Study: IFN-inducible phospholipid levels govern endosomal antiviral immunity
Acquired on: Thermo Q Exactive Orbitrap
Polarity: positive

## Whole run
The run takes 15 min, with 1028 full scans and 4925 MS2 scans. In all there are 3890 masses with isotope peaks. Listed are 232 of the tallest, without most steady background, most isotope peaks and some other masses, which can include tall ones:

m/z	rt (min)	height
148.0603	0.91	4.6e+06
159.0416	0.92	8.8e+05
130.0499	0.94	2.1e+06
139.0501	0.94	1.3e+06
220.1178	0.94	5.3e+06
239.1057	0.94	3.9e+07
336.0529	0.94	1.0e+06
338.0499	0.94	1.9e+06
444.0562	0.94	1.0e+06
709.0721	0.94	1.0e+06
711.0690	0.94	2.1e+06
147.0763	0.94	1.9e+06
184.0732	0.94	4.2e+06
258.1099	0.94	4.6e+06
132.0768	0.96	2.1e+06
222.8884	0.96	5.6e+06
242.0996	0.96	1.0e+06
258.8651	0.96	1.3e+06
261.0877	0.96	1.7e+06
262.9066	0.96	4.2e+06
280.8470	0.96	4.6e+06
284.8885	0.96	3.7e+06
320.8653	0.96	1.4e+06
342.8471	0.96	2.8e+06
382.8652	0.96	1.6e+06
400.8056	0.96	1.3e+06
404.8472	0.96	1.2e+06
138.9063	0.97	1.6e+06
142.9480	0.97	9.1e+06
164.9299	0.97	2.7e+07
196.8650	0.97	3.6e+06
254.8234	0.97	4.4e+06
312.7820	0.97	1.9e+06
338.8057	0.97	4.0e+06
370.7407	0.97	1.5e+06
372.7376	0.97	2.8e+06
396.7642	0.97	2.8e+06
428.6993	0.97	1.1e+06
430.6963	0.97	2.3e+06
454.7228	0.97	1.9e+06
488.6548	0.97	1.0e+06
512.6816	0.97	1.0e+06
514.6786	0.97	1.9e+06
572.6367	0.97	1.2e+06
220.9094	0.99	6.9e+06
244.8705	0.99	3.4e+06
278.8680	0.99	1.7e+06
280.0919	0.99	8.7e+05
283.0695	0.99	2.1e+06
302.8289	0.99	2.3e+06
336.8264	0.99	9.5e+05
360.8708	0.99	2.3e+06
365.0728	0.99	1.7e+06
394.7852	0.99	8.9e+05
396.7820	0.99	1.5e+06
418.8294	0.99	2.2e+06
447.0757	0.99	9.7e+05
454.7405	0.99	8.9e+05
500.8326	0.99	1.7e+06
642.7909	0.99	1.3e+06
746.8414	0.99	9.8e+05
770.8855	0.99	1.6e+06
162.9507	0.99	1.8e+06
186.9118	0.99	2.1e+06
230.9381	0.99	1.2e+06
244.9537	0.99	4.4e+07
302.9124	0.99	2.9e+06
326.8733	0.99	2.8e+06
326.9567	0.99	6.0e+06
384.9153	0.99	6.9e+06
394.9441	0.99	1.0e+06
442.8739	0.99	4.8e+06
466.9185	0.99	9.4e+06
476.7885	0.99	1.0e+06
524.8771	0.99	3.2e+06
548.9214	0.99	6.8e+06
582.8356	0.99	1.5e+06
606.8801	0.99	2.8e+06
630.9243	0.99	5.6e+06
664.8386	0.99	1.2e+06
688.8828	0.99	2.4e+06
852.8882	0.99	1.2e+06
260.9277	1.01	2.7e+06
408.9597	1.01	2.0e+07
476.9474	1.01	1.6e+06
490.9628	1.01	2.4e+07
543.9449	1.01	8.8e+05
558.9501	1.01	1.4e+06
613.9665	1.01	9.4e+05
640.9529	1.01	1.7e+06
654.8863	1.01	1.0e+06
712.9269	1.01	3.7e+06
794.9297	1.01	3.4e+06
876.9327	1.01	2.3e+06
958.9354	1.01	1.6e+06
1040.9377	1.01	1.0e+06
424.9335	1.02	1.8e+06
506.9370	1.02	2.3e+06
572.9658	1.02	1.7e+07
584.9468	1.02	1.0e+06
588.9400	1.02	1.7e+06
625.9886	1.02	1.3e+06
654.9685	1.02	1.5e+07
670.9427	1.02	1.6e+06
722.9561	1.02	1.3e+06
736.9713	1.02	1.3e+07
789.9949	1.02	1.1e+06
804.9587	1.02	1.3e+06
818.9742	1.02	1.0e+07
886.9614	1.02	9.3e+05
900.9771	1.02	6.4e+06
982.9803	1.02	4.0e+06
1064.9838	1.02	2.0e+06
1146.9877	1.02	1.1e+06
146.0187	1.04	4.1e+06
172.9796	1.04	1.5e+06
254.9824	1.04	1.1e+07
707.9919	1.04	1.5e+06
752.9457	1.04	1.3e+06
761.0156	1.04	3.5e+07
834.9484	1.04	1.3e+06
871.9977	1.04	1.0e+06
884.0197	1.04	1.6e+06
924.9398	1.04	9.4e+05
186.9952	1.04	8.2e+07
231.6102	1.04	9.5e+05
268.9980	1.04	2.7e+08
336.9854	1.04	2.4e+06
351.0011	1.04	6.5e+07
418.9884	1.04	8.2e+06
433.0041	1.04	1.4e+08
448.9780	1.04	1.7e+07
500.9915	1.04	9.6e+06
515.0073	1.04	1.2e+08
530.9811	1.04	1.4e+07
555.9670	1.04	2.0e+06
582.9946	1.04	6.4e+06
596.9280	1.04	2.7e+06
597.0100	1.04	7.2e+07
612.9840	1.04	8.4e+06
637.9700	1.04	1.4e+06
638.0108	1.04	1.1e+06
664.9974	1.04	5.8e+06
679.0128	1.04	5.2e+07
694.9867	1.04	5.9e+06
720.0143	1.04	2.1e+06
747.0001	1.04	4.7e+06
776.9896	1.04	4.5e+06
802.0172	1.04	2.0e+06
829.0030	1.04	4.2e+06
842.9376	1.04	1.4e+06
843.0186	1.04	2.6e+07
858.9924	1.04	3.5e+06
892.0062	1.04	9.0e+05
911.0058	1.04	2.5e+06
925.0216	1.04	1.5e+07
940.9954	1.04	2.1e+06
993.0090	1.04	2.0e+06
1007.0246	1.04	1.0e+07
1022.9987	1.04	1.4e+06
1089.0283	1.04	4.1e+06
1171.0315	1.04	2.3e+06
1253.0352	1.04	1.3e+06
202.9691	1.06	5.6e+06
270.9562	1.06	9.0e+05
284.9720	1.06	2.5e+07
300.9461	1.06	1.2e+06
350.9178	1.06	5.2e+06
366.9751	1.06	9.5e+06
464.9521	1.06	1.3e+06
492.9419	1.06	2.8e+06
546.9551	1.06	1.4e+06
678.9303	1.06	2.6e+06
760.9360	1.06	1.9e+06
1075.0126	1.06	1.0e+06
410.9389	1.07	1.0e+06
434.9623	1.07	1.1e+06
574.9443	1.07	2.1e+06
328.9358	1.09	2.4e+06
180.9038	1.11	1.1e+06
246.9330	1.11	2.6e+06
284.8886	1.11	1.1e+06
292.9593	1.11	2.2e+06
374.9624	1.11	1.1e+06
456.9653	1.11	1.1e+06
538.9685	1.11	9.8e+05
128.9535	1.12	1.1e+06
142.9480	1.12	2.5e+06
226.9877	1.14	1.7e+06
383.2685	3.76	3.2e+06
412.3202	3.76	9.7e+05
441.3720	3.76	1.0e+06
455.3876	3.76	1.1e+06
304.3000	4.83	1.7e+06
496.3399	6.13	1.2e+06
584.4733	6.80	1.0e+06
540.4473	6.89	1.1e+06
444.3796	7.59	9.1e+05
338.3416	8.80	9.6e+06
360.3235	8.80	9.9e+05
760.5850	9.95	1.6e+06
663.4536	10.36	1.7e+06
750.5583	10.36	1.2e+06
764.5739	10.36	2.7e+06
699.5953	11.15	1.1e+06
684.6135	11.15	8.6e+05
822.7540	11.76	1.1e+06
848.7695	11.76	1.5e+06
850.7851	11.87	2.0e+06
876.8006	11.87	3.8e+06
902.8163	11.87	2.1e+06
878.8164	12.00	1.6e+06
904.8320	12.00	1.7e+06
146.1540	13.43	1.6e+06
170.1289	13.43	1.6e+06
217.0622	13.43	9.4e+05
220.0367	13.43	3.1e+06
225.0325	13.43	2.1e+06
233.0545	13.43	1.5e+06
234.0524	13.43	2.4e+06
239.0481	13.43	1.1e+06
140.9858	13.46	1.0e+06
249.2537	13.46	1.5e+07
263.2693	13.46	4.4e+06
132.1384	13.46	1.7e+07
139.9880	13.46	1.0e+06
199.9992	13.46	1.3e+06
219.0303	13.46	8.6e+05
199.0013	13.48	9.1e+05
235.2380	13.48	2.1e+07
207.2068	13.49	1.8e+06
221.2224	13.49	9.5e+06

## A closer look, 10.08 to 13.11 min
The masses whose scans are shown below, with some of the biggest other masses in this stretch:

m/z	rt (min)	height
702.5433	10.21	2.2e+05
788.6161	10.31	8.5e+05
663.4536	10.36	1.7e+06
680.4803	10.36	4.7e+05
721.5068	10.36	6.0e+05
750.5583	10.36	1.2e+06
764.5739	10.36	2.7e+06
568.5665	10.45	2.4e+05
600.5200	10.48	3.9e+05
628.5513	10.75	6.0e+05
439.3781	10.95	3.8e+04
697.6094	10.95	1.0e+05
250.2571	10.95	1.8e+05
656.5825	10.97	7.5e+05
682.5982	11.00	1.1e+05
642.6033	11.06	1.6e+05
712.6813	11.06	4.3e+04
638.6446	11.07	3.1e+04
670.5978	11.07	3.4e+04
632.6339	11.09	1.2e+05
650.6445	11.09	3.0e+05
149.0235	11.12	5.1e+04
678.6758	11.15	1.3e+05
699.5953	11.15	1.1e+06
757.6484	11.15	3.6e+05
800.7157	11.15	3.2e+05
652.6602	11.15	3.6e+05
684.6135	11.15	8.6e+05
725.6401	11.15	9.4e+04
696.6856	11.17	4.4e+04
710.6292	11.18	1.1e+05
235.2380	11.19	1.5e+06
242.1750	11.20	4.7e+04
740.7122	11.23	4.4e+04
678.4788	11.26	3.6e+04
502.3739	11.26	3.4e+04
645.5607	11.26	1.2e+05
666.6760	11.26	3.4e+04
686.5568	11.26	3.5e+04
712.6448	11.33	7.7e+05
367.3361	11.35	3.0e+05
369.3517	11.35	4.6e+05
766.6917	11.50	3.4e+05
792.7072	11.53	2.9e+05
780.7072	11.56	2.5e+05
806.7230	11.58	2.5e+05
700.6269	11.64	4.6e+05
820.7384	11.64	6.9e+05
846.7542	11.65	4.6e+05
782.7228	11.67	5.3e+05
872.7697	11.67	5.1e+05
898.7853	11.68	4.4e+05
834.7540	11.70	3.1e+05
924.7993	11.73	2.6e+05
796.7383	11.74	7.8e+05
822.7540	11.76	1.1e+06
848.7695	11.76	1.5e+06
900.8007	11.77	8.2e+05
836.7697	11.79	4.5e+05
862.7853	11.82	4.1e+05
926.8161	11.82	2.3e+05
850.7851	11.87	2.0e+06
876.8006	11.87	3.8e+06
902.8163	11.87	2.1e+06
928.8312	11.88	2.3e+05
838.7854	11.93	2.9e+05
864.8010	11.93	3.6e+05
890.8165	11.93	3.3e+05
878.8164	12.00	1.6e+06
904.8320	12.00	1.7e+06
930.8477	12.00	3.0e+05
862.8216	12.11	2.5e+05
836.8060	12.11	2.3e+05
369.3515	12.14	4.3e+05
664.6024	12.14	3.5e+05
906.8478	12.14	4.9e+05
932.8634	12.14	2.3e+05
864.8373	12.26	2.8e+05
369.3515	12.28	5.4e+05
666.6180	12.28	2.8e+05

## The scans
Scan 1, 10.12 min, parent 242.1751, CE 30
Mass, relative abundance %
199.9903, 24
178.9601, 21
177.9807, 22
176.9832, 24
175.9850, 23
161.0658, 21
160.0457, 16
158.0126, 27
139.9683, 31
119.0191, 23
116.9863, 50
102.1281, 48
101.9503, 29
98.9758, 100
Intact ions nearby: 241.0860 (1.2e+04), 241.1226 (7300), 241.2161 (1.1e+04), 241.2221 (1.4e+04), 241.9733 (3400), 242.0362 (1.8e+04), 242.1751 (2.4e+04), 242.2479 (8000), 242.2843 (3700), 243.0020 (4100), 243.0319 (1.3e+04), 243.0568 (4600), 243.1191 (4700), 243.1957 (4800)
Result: Ion formula probably C13H24NO3+. Much of the strong signal is not assigned to this ion. The spectrum may be mixed.

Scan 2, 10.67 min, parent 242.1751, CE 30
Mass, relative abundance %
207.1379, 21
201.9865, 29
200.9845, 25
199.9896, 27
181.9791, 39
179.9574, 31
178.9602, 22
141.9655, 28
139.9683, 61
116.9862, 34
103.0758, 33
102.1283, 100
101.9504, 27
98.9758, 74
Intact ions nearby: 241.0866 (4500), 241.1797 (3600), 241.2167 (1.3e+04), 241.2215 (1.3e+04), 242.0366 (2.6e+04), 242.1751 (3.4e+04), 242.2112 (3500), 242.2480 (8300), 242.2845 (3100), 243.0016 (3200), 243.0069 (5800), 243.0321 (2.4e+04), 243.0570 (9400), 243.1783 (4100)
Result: Ion formula probably C13H24NO3+. Much of the strong signal is not assigned to this ion. The spectrum may be mixed.

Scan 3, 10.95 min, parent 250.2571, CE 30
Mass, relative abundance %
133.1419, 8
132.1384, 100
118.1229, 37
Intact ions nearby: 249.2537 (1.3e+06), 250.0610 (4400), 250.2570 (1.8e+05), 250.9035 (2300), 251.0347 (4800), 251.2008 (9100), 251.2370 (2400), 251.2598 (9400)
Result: No confident match or formula.

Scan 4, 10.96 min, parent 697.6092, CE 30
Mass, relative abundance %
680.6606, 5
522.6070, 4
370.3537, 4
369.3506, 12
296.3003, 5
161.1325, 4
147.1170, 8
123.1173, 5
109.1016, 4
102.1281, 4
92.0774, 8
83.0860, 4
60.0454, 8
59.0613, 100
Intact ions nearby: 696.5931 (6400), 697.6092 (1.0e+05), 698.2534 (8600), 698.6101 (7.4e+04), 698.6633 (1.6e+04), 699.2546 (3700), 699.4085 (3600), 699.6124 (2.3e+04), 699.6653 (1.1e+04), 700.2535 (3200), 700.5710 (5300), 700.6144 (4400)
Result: Ion formula C41H81N2O6+; adduct and structure open. This ion alone may not settle the call.
Peak assignments:
161.1325 C12H17+
147.1170 C11H15+
123.1173 C9H15+
109.1016 C8H13+
83.0860 C6H11+
60.0454 C2H6NO+
59.0613 C2H7N2+

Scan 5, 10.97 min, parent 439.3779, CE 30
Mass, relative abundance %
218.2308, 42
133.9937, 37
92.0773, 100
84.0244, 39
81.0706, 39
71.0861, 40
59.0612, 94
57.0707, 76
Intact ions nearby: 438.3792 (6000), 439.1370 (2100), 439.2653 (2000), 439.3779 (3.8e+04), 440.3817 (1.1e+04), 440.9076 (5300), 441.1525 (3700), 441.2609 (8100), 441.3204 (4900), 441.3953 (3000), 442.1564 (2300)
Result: Ion formula probably C27H51O4+. Possibly formed in the source. Much of the strong signal is not assigned to this ion.

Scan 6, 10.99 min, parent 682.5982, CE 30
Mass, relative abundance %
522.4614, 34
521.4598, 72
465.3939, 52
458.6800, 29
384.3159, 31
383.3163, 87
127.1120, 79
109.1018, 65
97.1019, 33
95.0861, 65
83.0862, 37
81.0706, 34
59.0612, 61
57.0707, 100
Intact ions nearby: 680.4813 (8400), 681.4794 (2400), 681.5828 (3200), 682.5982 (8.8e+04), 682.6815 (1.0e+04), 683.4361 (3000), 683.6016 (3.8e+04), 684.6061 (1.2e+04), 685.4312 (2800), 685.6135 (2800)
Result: triacylglycerol; TG 38:1; C41H76O6; [M+NH4]+.
Peak assignments:
521.4598 C33H61O4+ loss of C8H19NO2
383.3163 C23H43O4+
127.1120 C8H15O+
109.1018 C8H13+
97.1019 C7H13+
95.0861 C7H11+
83.0862 C6H11+
81.0706 C6H9+
57.0707 C4H9+

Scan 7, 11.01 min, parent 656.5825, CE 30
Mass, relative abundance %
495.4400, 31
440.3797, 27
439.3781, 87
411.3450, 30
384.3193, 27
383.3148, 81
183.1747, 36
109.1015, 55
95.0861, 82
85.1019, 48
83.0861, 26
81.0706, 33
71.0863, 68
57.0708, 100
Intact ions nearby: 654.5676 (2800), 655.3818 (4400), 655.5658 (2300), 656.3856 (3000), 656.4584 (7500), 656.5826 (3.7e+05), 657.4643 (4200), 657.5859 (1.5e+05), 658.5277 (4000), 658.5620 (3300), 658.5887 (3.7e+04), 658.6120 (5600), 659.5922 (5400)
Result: [M+NH4]+ of TG 36:0, C39H74O6 (rule-based lipid annotation).
Peak assignments:
183.1747 C12H23O+
109.1015 C8H13+
95.0861 C7H11+
85.1019 C6H13+
83.0861 C6H11+
81.0706 C6H9+
71.0863 C5H11+
57.0708 C4H9+

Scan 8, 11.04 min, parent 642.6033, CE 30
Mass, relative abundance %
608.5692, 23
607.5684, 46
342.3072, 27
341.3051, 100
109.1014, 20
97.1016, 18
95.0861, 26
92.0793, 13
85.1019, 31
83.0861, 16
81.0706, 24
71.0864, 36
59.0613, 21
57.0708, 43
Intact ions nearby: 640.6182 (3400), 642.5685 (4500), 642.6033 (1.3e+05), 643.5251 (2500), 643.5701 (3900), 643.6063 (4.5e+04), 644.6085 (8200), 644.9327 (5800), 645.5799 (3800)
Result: Fragments are those of a diacylglycerol. Mass fits DG 18:0_18:0, C39H76O5, as [M+NH4]+.
Peak assignments:
607.5684 C39H75O4+ loss of H2O + NH3
109.1014 C8H13+
97.1016 C7H13+
95.0861 C7H11+
85.1019 C6H13+
83.0861 C6H11+
81.0706 C6H9+
71.0864 C5H11+
57.0708 C4H9+

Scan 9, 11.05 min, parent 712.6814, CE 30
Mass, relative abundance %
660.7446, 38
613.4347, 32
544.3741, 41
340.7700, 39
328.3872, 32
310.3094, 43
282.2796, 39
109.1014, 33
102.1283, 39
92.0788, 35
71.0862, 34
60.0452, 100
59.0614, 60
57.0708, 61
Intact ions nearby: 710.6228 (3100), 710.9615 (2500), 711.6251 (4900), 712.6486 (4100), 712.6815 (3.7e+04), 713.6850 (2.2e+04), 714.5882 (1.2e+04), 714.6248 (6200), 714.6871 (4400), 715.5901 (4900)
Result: Ion formula probably C44H90NO5+. A better scan would help confirm this. Much of the strong signal is not assigned to this ion.

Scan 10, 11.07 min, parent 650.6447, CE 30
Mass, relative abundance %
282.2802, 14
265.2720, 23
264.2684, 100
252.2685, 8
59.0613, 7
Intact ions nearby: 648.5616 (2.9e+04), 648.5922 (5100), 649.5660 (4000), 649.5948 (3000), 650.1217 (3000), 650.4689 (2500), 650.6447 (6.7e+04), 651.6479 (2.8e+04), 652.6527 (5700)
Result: Level 3: Cer 18:1;O2/24:0 | C42H83NO3 | [M+H]+. Double-bond positions are not determined.
Peak assignments:
282.2802 C18H36NO+

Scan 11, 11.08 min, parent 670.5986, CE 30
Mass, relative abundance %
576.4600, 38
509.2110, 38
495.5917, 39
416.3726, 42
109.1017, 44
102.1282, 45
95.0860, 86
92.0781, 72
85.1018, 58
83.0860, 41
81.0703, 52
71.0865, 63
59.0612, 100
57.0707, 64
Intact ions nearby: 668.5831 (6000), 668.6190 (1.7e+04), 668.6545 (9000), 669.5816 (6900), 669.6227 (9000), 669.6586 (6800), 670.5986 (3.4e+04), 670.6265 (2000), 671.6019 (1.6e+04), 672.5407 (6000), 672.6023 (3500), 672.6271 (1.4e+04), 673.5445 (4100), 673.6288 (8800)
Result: Ion formula probably C40H80NO6+. Class: Glycerolipids.
Peak assignments:
109.1017 C8H13+
95.0860 C7H11+
85.1018 C6H13+
83.0860 C6H11+
81.0703 C6H9+
71.0865 C5H11+
57.0707 C4H9+

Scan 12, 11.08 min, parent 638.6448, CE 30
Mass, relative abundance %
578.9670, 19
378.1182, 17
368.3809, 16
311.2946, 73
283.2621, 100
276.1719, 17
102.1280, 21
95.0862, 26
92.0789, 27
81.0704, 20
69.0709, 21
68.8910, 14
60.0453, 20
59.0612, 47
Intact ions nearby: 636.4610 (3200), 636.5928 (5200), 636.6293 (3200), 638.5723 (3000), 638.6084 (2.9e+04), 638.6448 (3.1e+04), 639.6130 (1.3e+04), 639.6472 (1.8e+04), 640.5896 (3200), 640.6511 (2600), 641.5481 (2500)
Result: Ion formula probably C41H84NO3+. The spectrum may be mixed.

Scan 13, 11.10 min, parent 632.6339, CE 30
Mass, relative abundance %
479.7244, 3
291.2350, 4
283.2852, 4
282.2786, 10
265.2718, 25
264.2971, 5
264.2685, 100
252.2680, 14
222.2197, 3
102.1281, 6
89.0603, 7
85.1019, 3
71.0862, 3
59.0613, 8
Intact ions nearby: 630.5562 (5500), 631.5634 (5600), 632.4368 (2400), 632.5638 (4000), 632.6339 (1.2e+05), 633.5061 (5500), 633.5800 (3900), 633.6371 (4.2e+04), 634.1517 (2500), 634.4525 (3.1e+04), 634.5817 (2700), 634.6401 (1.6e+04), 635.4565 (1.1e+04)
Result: The fragments point to ceramide: Cer 18:1;O2/24:0, C42H83NO3, [M+H-H2O]+.
Peak assignments:
102.1281 C6H16N+

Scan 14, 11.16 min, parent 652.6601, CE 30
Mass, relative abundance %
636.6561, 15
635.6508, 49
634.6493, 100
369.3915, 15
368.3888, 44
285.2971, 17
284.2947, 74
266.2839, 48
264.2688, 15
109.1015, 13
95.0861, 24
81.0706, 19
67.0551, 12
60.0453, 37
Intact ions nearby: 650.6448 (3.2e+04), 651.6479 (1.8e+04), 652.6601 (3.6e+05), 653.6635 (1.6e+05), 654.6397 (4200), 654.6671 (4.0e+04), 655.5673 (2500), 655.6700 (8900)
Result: Probably Cer 42:0;O2, C42H85NO3, as [M+H]+.

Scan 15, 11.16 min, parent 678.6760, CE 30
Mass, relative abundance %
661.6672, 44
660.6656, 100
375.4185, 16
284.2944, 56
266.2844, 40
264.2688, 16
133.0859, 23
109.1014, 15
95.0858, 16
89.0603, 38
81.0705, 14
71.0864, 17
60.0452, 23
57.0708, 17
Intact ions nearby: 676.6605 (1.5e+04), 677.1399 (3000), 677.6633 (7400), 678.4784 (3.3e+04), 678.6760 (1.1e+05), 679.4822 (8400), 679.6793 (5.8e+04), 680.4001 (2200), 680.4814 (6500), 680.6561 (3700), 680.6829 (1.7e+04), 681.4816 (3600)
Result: Ion formula C44H88NO3+; adduct and structure open.

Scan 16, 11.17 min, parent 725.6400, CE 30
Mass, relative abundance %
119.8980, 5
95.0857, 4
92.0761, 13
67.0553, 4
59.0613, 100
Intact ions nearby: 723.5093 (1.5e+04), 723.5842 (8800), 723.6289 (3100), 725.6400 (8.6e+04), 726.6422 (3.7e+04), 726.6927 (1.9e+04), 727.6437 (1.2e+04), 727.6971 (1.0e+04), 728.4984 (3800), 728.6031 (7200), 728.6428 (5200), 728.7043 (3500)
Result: Ion formula probably C43H85N2O6+. This ion alone may not settle the call.
Peak assignments:
95.0857 C7H11+
67.0553 C5H7+
59.0613 C2H7N2+

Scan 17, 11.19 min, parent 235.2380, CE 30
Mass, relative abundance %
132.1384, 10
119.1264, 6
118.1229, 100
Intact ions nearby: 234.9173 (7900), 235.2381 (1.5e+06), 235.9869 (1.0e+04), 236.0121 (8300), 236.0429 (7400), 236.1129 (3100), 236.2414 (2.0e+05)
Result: Ion formula probably C12H31N2O2+. The call may need more than this one scan.
Peak assignments:
132.1384 C7H18NO+ loss of C5H13NO
118.1229 C6H16NO+ loss of C6H15NO

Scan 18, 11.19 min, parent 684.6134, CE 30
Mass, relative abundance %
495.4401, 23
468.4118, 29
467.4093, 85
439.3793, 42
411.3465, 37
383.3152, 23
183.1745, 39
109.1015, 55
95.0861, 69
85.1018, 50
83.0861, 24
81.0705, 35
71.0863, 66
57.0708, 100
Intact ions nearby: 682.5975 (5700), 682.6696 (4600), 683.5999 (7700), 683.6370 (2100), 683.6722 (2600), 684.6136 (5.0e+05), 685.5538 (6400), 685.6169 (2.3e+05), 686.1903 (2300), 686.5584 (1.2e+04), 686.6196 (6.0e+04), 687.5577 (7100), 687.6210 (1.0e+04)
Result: [M+NH4]+ of TG 38:0, C41H78O6 (rule-based lipid annotation). Sum composition; the individual chains are not resolved.
Peak assignments:
439.3793 C27H51O4+
183.1745 C12H23O+
109.1015 C8H13+
95.0861 C7H11+
85.1018 C6H13+
83.0861 C6H11+
81.0705 C6H9+
71.0863 C5H11+
57.0708 C4H9+

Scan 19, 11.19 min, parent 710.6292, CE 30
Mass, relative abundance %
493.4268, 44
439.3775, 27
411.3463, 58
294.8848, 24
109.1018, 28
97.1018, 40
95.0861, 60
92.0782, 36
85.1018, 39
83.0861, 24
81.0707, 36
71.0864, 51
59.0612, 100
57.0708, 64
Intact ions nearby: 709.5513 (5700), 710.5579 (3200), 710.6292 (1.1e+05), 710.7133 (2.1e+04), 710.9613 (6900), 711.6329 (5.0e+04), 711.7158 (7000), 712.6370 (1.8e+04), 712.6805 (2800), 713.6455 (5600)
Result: Lipid: TG 40:1 (C43H80O6, [M+NH4]+).
Peak assignments:
493.4268 C31H57O4+
109.1018 C8H13+
97.1018 C7H13+
95.0861 C7H11+
85.1018 C6H13+
83.0861 C6H11+
81.0707 C6H9+
71.0864 C5H11+
57.0708 C4H9+

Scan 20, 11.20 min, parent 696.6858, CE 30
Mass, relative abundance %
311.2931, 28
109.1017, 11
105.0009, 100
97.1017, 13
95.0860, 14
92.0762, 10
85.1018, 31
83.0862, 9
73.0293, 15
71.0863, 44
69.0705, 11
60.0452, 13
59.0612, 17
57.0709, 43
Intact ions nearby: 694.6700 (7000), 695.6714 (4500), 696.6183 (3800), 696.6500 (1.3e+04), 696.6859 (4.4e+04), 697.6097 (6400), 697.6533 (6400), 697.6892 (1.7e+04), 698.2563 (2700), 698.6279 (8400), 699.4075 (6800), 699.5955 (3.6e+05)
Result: Fragments with one fitting formula: 109.1017 C8H13+, 97.1017 C7H13+, 95.0860 C7H11+, 85.1018 C6H13+, 83.0862 C6H11+, 69.0705 C5H9+.

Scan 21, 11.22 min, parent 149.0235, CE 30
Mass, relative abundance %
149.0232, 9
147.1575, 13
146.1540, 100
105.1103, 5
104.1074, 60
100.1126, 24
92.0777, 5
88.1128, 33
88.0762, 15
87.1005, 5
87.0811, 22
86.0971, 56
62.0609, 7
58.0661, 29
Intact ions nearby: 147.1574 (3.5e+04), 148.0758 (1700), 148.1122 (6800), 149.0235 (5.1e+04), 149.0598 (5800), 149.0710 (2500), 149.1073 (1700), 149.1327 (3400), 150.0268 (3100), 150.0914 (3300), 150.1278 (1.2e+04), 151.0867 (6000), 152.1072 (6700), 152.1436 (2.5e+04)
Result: No annotation.

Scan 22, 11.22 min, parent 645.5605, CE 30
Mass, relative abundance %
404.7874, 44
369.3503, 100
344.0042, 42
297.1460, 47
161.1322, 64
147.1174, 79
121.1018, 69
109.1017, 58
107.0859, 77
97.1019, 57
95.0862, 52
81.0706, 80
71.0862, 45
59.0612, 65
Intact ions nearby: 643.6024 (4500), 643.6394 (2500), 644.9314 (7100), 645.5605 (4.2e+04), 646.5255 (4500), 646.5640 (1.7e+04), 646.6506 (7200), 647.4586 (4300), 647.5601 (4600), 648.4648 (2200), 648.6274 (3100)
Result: Ion formula probably C45H73O2+. Class: Steroids and steroid derivatives. A better scan would help confirm this.
Peak assignments:
161.1322 C12H17+
147.1174 C11H15+
121.1018 C9H13+
109.1017 C8H13+
107.0859 C8H11+
97.1019 C7H13+
95.0862 C7H11+
81.0706 C6H9+
71.0862 C5H11+

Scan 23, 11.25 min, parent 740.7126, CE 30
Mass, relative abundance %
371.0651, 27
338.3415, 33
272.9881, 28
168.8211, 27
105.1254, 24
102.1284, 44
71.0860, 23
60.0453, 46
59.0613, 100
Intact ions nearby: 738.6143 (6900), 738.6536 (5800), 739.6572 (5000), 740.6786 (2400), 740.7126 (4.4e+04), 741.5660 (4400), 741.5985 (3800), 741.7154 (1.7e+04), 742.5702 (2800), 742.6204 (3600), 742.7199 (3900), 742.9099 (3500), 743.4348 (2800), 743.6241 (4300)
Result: Fragments with one fitting formula: 102.1284 C6H16N+, 71.0860 C5H11+.

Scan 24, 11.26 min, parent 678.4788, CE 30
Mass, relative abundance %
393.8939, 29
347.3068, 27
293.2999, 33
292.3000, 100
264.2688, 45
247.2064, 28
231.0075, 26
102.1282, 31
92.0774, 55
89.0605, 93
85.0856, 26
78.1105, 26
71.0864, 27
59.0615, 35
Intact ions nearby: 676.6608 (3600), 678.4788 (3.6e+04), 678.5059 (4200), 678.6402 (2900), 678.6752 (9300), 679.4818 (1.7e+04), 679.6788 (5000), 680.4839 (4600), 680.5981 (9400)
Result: Ion formula probably C35H68NO11+.

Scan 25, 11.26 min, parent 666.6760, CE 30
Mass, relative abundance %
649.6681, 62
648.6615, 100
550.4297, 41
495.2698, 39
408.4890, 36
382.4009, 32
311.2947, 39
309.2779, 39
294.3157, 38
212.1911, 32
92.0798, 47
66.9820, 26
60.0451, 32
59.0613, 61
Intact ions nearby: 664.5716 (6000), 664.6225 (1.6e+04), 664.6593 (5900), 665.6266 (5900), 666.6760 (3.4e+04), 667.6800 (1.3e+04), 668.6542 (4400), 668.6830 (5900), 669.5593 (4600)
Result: Ion formula probably C43H88NO3+.

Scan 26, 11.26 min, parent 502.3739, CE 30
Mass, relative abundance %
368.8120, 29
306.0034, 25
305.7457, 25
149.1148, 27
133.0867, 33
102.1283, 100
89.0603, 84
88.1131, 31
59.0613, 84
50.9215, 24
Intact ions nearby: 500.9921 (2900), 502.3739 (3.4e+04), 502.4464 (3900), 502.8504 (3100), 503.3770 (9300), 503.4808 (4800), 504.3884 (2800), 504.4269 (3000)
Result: Ion formula probably C27H52NO7+. A better scan would help confirm this.

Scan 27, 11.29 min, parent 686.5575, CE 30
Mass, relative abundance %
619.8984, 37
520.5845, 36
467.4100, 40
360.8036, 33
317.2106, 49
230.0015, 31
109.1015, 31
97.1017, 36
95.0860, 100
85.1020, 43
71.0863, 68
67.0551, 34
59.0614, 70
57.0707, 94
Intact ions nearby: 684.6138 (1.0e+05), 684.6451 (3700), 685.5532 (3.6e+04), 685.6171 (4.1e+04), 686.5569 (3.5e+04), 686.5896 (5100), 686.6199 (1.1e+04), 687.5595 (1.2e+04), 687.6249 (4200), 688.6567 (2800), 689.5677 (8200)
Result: Ion formula probably C39H76NO8+.
Peak assignments:
520.5845 C36H74N+ loss of C3H2O8
109.1015 C8H13+
97.1017 C7H13+
95.0860 C7H11+
85.1020 C6H13+
71.0863 C5H11+
67.0551 C5H7+
57.0707 C4H9+

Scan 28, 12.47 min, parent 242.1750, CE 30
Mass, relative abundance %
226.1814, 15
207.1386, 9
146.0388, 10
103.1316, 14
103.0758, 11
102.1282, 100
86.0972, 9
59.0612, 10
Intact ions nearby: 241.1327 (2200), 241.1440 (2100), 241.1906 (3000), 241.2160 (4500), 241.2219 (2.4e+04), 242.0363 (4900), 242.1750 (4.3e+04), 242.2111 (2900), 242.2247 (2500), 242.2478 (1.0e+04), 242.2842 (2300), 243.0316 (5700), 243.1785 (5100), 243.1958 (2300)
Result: Ion formula probably C13H24NO3+.
Peak assignments:
207.1386 C13H19O2+ loss of H2O + NH3
103.0758 C5H11O2+ loss of C8H13NO

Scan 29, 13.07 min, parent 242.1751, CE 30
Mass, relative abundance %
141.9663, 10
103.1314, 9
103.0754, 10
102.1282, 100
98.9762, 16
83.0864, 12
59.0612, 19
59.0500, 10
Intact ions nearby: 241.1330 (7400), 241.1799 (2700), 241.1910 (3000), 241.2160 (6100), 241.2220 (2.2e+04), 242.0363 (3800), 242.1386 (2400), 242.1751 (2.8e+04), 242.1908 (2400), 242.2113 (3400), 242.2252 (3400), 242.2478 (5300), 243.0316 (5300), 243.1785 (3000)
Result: Ion formula probably C13H24NO3+.
Peak assignments:
103.0754 C5H11O2+ loss of C8H13NO
83.0864 C6H11+ loss of C7H13NO3
59.0500 C3H7O+ loss of C10H17NO2

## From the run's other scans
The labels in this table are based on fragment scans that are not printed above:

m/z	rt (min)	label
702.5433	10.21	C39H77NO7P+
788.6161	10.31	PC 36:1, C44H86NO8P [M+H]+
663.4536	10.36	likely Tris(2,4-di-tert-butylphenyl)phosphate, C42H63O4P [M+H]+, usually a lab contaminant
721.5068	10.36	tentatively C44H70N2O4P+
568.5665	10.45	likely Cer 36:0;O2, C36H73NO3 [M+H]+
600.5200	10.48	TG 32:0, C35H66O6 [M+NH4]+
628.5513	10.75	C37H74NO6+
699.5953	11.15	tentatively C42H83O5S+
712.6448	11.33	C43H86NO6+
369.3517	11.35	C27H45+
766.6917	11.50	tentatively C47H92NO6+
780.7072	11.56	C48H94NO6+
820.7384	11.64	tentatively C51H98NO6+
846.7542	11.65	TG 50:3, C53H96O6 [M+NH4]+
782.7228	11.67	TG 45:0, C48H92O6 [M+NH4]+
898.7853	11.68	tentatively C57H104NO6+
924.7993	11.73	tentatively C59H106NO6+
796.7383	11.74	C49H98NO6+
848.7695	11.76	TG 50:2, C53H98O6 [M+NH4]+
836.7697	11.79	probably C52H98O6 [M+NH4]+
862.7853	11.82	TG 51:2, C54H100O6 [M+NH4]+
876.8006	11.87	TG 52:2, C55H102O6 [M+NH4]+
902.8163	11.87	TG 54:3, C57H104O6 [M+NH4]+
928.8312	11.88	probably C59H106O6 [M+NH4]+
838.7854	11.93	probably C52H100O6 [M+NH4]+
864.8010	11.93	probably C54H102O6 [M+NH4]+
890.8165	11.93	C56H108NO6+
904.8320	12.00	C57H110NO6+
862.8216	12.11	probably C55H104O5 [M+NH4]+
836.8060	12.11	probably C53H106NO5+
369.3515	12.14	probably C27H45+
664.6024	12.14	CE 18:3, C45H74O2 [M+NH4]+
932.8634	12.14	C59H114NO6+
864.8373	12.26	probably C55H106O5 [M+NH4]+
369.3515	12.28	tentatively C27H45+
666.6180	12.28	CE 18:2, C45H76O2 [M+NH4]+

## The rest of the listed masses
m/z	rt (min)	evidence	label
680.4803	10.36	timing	probably [M+NH4]+ of the molecule that gives 663.4536 (likely Tris(2,4-di-tert-butylphenyl)phosphate), usually a lab contaminant
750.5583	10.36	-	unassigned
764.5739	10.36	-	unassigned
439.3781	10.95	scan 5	tentatively C27H51O4+ (the spectrum may be mixed)
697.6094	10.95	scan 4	probably C41H81N2O6+
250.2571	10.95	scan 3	unassigned
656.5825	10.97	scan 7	TG 36:0, C39H74O6 [M+NH4]+
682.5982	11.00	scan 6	TG 38:1, C41H76O6 [M+NH4]+
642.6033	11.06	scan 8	DG 18:0_18:0, C39H76O5 [M+NH4]+
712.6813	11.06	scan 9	tentatively C44H90NO5+ (the spectrum may be mixed)
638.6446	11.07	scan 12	tentatively C41H84NO3+ (the spectrum may be mixed)
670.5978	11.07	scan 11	tentatively C40H80NO6+
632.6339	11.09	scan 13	Cer 18:1;O2/24:0, C42H83NO3 [M+H-H2O]+
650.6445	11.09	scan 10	Cer 18:1;O2/24:0, C42H83NO3 [M+H]+
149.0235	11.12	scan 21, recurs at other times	unassigned (perhaps background, or a peak's tail)
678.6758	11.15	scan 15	probably C44H88NO3+
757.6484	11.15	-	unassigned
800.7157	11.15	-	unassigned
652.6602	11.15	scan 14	likely Cer 42:0;O2, C42H85NO3 [M+H]+
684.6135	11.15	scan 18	TG 38:0, C41H78O6 [M+NH4]+
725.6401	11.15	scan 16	tentatively C43H85N2O6+
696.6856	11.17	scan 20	unassigned
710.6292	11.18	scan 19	TG 40:1, C43H80O6 [M+NH4]+
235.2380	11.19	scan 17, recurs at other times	tentatively C12H31N2O2+ (perhaps background, or a peak's tail)
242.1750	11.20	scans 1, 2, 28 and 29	tentatively C13H24NO3+ (the spectrum may be mixed)
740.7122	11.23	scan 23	unassigned
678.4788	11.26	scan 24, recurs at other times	tentatively C35H68NO11+ (perhaps background, or a peak's tail)
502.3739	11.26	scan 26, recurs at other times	tentatively C27H52NO7+ (perhaps background, or a peak's tail)
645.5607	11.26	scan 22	tentatively C45H73O2+
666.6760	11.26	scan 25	tentatively C43H88NO3+
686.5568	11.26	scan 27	tentatively C39H76NO8+
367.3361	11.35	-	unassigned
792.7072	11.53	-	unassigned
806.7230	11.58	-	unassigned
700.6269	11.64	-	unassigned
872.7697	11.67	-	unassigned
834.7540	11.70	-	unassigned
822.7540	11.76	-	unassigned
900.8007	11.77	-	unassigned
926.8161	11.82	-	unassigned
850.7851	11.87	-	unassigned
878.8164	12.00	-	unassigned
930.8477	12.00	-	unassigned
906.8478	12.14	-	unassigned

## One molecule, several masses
- At 10.36 min, 2 masses probably come from one molecule, likely Tris(2,4-di-tert-butylphenyl)phosphate (C42H63O4P), usually a lab contaminant: 663.4536 [M+H]+ and 680.4803 [M+NH4]+.